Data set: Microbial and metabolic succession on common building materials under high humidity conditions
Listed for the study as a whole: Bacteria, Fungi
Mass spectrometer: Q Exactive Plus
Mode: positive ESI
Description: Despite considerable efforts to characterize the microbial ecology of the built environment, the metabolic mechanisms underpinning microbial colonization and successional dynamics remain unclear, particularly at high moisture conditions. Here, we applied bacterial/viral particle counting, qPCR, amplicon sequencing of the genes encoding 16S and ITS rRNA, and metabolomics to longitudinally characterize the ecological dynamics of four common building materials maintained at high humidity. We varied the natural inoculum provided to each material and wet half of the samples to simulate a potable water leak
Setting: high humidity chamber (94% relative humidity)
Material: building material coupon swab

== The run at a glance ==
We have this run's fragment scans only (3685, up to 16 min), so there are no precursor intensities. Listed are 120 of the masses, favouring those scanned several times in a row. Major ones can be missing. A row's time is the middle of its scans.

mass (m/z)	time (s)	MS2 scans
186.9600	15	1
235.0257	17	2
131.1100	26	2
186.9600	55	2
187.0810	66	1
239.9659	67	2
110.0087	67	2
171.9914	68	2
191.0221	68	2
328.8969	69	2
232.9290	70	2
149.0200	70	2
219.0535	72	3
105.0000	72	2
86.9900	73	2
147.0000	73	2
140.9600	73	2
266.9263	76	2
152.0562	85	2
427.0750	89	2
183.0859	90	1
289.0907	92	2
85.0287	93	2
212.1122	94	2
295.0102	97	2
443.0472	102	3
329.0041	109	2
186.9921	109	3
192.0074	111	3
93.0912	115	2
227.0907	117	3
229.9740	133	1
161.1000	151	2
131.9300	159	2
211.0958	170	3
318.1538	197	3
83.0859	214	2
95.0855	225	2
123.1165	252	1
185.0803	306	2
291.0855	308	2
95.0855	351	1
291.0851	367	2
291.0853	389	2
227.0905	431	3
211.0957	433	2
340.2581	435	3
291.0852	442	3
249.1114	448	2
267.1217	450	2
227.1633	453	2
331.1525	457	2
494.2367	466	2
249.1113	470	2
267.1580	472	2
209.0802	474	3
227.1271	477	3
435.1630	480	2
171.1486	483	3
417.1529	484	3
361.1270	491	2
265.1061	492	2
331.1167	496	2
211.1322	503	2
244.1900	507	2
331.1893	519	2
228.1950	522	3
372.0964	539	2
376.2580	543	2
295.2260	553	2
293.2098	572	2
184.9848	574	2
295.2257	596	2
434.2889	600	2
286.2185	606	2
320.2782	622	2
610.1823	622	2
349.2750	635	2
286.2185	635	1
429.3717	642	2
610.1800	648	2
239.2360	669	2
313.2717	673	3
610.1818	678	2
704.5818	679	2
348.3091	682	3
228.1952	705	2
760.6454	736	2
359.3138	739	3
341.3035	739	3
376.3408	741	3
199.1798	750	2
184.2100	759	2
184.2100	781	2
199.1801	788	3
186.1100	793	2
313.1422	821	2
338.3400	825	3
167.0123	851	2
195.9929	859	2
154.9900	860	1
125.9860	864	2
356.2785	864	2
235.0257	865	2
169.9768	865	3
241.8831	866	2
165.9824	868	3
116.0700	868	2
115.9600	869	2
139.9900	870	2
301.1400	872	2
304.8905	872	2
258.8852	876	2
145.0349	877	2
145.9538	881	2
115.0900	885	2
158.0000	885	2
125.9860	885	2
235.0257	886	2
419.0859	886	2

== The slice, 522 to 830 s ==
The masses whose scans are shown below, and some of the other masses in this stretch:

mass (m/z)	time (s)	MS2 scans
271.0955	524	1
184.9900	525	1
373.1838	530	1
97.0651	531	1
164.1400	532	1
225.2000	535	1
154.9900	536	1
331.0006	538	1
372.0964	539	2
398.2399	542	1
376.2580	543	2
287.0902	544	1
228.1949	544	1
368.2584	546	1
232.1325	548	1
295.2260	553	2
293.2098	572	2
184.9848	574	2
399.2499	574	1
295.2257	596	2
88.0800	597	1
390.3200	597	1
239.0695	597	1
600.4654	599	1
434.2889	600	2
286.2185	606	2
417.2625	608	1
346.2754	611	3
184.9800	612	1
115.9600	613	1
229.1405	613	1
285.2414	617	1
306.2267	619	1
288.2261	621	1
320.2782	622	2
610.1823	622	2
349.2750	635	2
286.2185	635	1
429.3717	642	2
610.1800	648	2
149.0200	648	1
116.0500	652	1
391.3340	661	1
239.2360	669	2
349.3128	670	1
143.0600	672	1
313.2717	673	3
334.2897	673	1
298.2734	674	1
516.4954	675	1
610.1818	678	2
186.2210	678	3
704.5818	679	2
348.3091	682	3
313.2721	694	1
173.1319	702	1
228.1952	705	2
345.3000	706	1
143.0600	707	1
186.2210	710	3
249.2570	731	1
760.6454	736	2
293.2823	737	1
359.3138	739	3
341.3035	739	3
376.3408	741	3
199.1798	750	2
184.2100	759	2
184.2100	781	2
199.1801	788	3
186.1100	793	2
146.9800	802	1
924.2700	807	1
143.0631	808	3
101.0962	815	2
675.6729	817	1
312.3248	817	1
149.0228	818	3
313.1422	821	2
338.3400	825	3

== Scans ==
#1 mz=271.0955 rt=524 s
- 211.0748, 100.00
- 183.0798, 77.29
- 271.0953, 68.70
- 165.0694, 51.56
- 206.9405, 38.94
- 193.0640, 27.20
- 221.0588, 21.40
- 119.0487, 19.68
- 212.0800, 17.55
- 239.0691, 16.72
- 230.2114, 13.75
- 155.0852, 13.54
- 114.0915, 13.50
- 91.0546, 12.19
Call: Ion C16H15O4+, likely [M+H]+ of C16H14O4; structure open.
Peak formulas, by exact mass:
- 271.0953 = C16H15O4+ (precursor)
- 239.0691 = C15H11O3+ (loss of CH4O)
- 221.0588 = C15H9O2+
- 211.0748 = C14H11O2+ (loss of C2H4O2)
- 193.0640 = C14H9O+ (loss of C2H6O3)
- 183.0798 = C13H11O+ (loss of C3H4O3)
- 165.0694 = C13H9+ (loss of C3H6O4)
- 155.0852 = C12H11+ (loss of C4H4O4)
- 119.0487 = C8H7O+ (loss of C8H8O3)
- 91.0546 = C7H7+ (loss of C9H8O4)

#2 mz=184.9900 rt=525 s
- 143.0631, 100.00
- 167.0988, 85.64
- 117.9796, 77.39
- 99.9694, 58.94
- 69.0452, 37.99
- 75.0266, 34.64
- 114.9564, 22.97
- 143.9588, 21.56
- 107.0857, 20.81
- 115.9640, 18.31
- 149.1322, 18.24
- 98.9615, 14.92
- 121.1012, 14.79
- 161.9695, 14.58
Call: No annotation.

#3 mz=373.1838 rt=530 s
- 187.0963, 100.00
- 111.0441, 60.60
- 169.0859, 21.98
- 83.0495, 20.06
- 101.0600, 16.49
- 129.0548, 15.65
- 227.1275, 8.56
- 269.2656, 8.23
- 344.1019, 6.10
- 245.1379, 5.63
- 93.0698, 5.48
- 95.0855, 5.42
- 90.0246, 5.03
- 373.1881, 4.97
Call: Composition C18H29O8+; not identified further.
Peak formulas, by exact mass:
- 373.1881 = C18H29O8+ (precursor)
- 245.1379 = C12H21O5+ (loss of C6H8O3)
- 227.1275 = C12H19O4+ (loss of C6H10O4)
- 187.0963 = C9H15O4+ (loss of C9H14O4)
- 169.0859 = C9H13O3+
- 129.0548 = C6H9O3+
- 111.0441 = C6H7O2+
- 101.0600 = C5H9O2+
- 95.0855 = C7H11+
- 93.0698 = C7H9+
- 83.0495 = C5H7O+

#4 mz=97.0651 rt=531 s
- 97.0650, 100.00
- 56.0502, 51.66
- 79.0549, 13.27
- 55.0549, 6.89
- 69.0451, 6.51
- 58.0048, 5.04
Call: Ion formula probably C6H9O+. Possibly formed in the source.

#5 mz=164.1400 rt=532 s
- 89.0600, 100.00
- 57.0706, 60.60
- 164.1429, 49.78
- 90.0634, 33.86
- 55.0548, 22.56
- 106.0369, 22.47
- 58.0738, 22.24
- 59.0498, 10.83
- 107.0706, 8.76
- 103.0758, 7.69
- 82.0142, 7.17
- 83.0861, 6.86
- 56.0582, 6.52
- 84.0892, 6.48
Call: Ion formula probably C11H18N+. Some main peaks are unassigned, so the spectrum may be mixed.

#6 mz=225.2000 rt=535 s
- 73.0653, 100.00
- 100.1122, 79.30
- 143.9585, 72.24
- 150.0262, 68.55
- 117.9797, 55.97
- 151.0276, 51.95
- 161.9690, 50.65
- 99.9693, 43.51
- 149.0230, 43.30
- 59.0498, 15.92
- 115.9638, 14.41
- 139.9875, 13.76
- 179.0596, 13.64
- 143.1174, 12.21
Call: Unknown.

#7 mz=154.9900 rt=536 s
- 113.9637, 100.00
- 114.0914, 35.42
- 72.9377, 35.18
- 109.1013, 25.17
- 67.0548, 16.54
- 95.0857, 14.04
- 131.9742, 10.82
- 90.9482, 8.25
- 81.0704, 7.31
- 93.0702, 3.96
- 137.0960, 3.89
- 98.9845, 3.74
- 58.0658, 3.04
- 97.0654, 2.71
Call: Probably not a sample metabolite as such: iron adduct ion, FeC4H7N2O+.

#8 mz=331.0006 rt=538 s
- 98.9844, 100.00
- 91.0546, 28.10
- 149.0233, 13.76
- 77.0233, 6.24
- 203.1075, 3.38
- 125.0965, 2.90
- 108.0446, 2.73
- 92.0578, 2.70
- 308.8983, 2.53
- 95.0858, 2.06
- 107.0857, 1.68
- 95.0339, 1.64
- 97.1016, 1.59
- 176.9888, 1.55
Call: Low-mass fragments fit 91.0546 C7H7+, 77.0233 C2H5O3+. Commonly read as 91.0546 (benzyl or tropylium), though other structures fit.

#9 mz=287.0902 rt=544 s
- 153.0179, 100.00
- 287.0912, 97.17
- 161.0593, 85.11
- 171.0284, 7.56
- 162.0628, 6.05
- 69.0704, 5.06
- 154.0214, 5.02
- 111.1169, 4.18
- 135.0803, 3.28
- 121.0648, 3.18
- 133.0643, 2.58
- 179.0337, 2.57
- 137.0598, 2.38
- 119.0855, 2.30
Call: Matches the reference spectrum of isosakuranetin. Formula C16H14O5, ion [M+H]+, structure COc1ccc(C2CC(=O)c3c(O)cc(O)cc3O2)cc1.
Peak formulas, by exact mass:
- 287.0912 = C16H15O5+ (precursor)
- 179.0337 = C9H7O4+ (*C1CC(=O)c2c(O)cc(O)cc2O1)
- 171.0284 = C7H7O5+ (loss of C9H8)
- 161.0593 = C10H9O2+ (loss of C6H6O3)
- 153.0179 = C7H5O4+ (loss of C9H10O)
- 137.0598 = C8H9O2+ (loss of C8H6O3)
- 135.0803 = C9H11O+ (loss of C7H4O4)
- 133.0643 = C9H9O+ (loss of C7H6O4)
- 121.0648 = C8H9O+ (loss of C8H6O4)

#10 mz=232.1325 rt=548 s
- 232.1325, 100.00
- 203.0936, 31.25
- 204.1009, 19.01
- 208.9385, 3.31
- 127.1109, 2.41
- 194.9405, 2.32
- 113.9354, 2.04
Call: Ion C14H18NO2+, likely [M+H]+ of C14H17NO2; structure open.
Possible structures for C14H17NO2 [M+H]+ (probability):
- 7-Diethylamino-4-methylcoumarin, CCN(CC)c1ccc2c(C)cc(=O)oc2c1 (0.29)
- none of these (0.71)
Peak formulas, by exact mass:
- 232.1325 = C14H18NO2+ (precursor)
- 204.1009 = C12H14NO2+ (loss of C2H4)
- 203.0936 = C12H13NO2+•
- 127.1109 = C8H15O+ (loss of C6H3NO)

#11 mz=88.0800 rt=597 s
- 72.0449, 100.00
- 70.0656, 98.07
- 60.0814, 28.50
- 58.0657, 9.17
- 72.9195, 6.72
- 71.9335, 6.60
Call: No confident match or formula.

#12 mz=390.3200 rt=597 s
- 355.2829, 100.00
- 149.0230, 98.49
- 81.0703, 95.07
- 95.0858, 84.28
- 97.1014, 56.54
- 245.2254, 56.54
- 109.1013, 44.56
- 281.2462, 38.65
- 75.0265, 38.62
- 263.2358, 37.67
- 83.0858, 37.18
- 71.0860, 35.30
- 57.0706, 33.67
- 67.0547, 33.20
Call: Composition C21H44NO5+; not identified further.
Peak formulas, by exact mass:
- 355.2829 = C21H39O4+ (loss of H2O + NH3)
- 281.2462 = C18H33O2+
- 263.2358 = C18H31O+
- 245.2254 = C18H29+
- 109.1013 = C8H13+
- 97.1014 = C7H13+
- 95.0858 = C7H11+
- 83.0858 = C6H11+
- 81.0703 = C6H9+
- 71.0860 = C5H11+
- 67.0547 = C5H7+
- 57.0706 = C4H9+

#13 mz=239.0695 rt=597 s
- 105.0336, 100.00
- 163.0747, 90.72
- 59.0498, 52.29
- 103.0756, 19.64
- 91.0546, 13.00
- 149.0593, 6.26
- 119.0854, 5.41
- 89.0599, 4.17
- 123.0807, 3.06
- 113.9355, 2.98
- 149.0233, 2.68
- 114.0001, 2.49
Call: Composition C15H11O3+; not identified further.

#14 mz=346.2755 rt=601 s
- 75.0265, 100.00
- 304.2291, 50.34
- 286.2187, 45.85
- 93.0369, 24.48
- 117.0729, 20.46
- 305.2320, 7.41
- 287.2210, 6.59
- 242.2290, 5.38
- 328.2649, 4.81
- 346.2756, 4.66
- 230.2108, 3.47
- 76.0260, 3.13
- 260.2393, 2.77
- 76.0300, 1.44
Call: Mass differences fit C3H6 to 304.2291. Tentative formulas, best first: C19H40NO2S+ 0.15.

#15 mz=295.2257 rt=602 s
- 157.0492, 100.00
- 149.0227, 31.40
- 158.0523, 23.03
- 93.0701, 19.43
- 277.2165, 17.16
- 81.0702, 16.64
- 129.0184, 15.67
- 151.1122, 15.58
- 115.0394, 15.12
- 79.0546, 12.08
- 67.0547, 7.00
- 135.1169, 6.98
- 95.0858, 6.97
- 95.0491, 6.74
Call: Ion C18H31O3+, likely [M+H]+ of C18H30O3; structure open. Some main peaks are unassigned, so the spectrum may be mixed.

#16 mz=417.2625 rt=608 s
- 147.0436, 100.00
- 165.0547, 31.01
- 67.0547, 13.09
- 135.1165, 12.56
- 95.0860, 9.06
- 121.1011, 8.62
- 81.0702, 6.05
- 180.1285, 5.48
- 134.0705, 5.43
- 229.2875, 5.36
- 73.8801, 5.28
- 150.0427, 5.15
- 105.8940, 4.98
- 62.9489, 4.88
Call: Composition C25H37O5+; not identified further.
Peak formulas, by exact mass:
- 165.0547 = C9H9O3+
- 147.0436 = C9H7O2+
- 135.1165 = C10H15+
- 121.1011 = C9H13+
- 95.0860 = C7H11+
- 81.0702 = C6H9+
- 67.0547 = C5H7+

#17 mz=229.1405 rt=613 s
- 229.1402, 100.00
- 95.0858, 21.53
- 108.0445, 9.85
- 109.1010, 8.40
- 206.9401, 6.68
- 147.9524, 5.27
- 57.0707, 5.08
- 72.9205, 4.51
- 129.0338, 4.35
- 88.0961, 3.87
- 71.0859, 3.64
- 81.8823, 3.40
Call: Ion C10H22NaO4+, likely [M+Na]+ of C10H22O4; structure open. Class: Organooxygen compounds. Another ion of the same compound would help confirm this.
Peak formulas, by exact mass:
- 229.1402 = C10H22NaO4+ (precursor)
- 109.1010 = C8H13+
- 95.0858 = C7H11+
- 71.0859 = C5H11+ (loss of C5H11NaO4)
- 57.0707 = C4H9+ (loss of C6H13NaO4)

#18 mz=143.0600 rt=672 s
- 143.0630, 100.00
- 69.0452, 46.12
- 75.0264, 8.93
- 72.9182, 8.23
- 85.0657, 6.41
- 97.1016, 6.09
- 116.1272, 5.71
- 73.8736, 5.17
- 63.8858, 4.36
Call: Low-mass fragments fit 85.0657 C5H9O+, 69.0452 C3H5N2+. Tentative formulas, best first: C9H7N2+ 0.43.

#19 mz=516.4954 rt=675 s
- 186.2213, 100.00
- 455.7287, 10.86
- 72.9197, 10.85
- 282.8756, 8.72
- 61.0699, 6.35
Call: Tentative formulas, best first: C31H66NO4+ 0.15.

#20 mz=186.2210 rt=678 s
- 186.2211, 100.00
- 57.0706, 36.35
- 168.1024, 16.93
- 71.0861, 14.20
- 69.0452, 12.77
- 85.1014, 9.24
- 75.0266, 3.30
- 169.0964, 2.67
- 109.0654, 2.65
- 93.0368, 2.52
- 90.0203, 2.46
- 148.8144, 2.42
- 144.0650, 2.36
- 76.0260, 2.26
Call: Composition C12H28N+; not identified further. Class: Organonitrogen compounds.
Peak formulas, by exact mass:
- 186.2211 = C12H28N+ (precursor)
- 85.1014 = C6H13+ (loss of C6H15N)
- 71.0861 = C5H11+ (loss of C7H17N)
- 57.0706 = C4H9+ (loss of C8H19N)

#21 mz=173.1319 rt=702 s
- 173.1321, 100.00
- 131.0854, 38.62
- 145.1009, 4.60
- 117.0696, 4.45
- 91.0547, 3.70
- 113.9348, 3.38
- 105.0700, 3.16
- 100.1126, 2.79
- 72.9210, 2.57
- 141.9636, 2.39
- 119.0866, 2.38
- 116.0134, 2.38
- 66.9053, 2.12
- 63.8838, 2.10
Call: Composition C13H17+; not identified further.
Peak formulas, by exact mass:
- 173.1321 = C13H17+ (precursor)
- 145.1009 = C11H13+ (loss of C2H4)
- 131.0854 = C10H11+ (loss of C3H6)
- 117.0696 = C9H9+ (loss of C4H8)
- 105.0700 = C8H9+ (loss of C5H8)
- 91.0547 = C7H7+ (loss of C6H10)

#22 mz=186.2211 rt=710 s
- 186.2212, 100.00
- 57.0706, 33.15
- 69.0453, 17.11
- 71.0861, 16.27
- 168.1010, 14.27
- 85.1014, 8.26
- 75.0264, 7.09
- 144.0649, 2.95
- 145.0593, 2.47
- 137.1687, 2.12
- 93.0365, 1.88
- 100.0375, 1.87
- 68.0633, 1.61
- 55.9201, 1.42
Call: Composition C12H28N+; not identified further.
Peak formulas, by exact mass:
- 186.2212 = C12H28N+ (precursor)
- 85.1014 = C6H13+ (loss of C6H15N)
- 71.0861 = C5H11+ (loss of C7H17N)
- 57.0706 = C4H9+ (loss of C8H19N)

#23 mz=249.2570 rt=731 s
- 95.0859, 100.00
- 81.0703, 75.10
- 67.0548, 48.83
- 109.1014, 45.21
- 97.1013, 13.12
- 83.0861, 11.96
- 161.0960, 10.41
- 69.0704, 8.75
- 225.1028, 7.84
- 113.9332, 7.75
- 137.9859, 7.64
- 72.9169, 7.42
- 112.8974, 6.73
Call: Composition C18H33+; not identified further.
Peak formulas, by exact mass:
- 109.1014 = C8H13+ (loss of C10H20)
- 97.1013 = C7H13+ (loss of C11H20)
- 95.0859 = C7H11+ (loss of C11H22)
- 83.0861 = C6H11+ (loss of C12H22)
- 81.0703 = C6H9+ (loss of C12H24)
- 69.0704 = C5H9+ (loss of C13H24)
- 67.0548 = C5H7+ (loss of C13H26)

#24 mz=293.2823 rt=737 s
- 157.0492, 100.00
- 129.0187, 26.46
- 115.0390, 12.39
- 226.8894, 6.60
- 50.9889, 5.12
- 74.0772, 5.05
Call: No confident match or formula.

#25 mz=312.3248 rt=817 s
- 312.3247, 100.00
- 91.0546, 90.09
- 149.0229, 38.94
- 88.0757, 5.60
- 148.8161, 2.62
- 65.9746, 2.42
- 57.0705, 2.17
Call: Ion formula probably C20H42NO+.

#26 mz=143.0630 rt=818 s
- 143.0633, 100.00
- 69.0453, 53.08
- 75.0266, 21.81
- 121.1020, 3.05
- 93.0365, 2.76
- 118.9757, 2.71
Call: Ion C6H11N2S+, likely [M+H]+ of C6H10N2S; structure open. This scan alone may not settle the call.
Peak formulas, by exact mass:
- 143.0633 = C6H11N2S+ (precursor)
- 75.0266 = C3H7S+ (loss of C3H4N2)
- 69.0453 = C3H5N2+ (loss of C3H6S)

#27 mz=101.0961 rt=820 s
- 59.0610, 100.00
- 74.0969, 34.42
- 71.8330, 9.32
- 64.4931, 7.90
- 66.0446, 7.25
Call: Ion formula probably C6H13O+. Some main peaks are unassigned, so the spectrum may be mixed.

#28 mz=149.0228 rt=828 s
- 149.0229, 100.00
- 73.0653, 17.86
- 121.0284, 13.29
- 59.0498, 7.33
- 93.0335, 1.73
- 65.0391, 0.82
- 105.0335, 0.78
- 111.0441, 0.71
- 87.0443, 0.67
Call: Composition C8H5O3+; not identified further.

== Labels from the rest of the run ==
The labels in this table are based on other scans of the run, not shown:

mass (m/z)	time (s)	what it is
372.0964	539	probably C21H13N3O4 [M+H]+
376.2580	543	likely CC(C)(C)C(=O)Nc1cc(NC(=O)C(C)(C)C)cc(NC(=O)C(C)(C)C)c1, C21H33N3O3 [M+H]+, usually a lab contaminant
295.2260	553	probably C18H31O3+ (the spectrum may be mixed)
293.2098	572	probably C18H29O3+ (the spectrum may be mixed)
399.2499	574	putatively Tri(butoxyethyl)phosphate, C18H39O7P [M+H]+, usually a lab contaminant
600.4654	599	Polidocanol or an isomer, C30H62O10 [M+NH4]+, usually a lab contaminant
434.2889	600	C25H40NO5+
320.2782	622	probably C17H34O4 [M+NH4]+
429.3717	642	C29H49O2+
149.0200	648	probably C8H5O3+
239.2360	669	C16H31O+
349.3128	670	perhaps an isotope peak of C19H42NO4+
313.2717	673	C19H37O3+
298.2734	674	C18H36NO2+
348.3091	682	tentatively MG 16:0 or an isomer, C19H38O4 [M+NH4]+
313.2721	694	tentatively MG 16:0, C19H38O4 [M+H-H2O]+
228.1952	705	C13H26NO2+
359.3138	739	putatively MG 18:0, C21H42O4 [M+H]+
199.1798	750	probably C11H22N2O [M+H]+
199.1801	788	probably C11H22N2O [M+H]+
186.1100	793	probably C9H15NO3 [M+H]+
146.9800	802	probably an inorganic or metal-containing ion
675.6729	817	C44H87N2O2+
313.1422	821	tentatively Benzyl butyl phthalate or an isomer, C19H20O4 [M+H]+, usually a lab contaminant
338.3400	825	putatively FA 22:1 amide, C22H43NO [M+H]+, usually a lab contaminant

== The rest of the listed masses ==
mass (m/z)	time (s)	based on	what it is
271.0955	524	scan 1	probably C16H14O4 [M+H]+
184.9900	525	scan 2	no label
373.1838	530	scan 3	C18H29O8+
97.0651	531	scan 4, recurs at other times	tentatively C6H9O+ (perhaps background, or a peak's tail)
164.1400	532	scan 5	tentatively C11H18N+ (the spectrum may be mixed)
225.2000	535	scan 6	no label
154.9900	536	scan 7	probably an iron adduct ion
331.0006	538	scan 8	no label
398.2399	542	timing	probably [M+Na]+ of the molecule that gives 376.2580 (C21H33N3O3), usually a lab contaminant
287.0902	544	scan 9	putatively isosakuranetin, C16H14O5 [M+H]+
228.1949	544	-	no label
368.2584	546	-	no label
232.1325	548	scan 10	probably C14H17NO2 [M+H]+
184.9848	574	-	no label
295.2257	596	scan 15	probably C18H30O3 [M+H]+ (the spectrum may be mixed)
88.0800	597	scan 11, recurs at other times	no label (perhaps background, or a peak's tail)
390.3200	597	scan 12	C21H44NO5+
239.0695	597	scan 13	probably C15H11O3+
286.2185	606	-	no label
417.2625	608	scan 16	C25H37O5+
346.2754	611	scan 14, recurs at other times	no label (perhaps background, or a peak's tail)
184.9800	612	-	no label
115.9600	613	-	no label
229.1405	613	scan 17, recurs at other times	probably C10H22O4 [M+Na]+ (perhaps background, or a peak's tail)
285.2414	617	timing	probably [M+H-H2O]+ of the molecule that gives 320.2782 (C17H34O4)
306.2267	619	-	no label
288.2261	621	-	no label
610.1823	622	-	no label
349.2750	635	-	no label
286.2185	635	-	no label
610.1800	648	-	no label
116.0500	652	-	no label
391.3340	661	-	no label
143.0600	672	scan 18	no label
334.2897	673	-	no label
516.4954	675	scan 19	no label
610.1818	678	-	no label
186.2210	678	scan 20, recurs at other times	C12H28N+ (perhaps background, or a peak's tail)
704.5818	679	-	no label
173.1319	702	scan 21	C13H17+
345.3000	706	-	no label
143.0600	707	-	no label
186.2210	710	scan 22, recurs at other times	C12H28N+ (perhaps background, or a peak's tail)
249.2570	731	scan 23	C18H33+
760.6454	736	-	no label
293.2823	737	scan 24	no label
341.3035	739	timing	probably [M+H-H2O]+ of the molecule that gives 359.3138 (putatively MG 18:0)
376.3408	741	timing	probably [M+NH4]+ of the molecule that gives 359.3138 (putatively MG 18:0)
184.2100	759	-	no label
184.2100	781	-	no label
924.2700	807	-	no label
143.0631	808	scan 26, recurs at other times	probably C6H10N2S [M+H]+ (perhaps background, or a peak's tail)
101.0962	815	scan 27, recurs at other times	tentatively C6H13O+ (the spectrum may be mixed) (perhaps background, or a peak's tail)
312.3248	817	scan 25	tentatively C20H42NO+
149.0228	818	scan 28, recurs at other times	probably C8H5O3+ (perhaps background, or a peak's tail)

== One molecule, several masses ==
- At 543 s, 2 masses probably come from one molecule, likely CC(C)(C)C(=O)Nc1cc(NC(=O)C(C)(C)C)cc(NC(=O)C(C)(C)C)c1 (C21H33N3O3), usually a lab contaminant: 376.2580 [M+H]+ and 398.2399 [M+Na]+.
- At 622 s, 2 masses probably come from one molecule, C17H34O4: 320.2782 [M+NH4]+ and 285.2414 [M+H-H2O]+.
- At 739 s, 3 masses probably come from one molecule, putatively MG 18:0 (C21H42O4): 359.3138 [M+H]+, 376.3408 [M+NH4]+ and 341.3035 [M+H-H2O]+.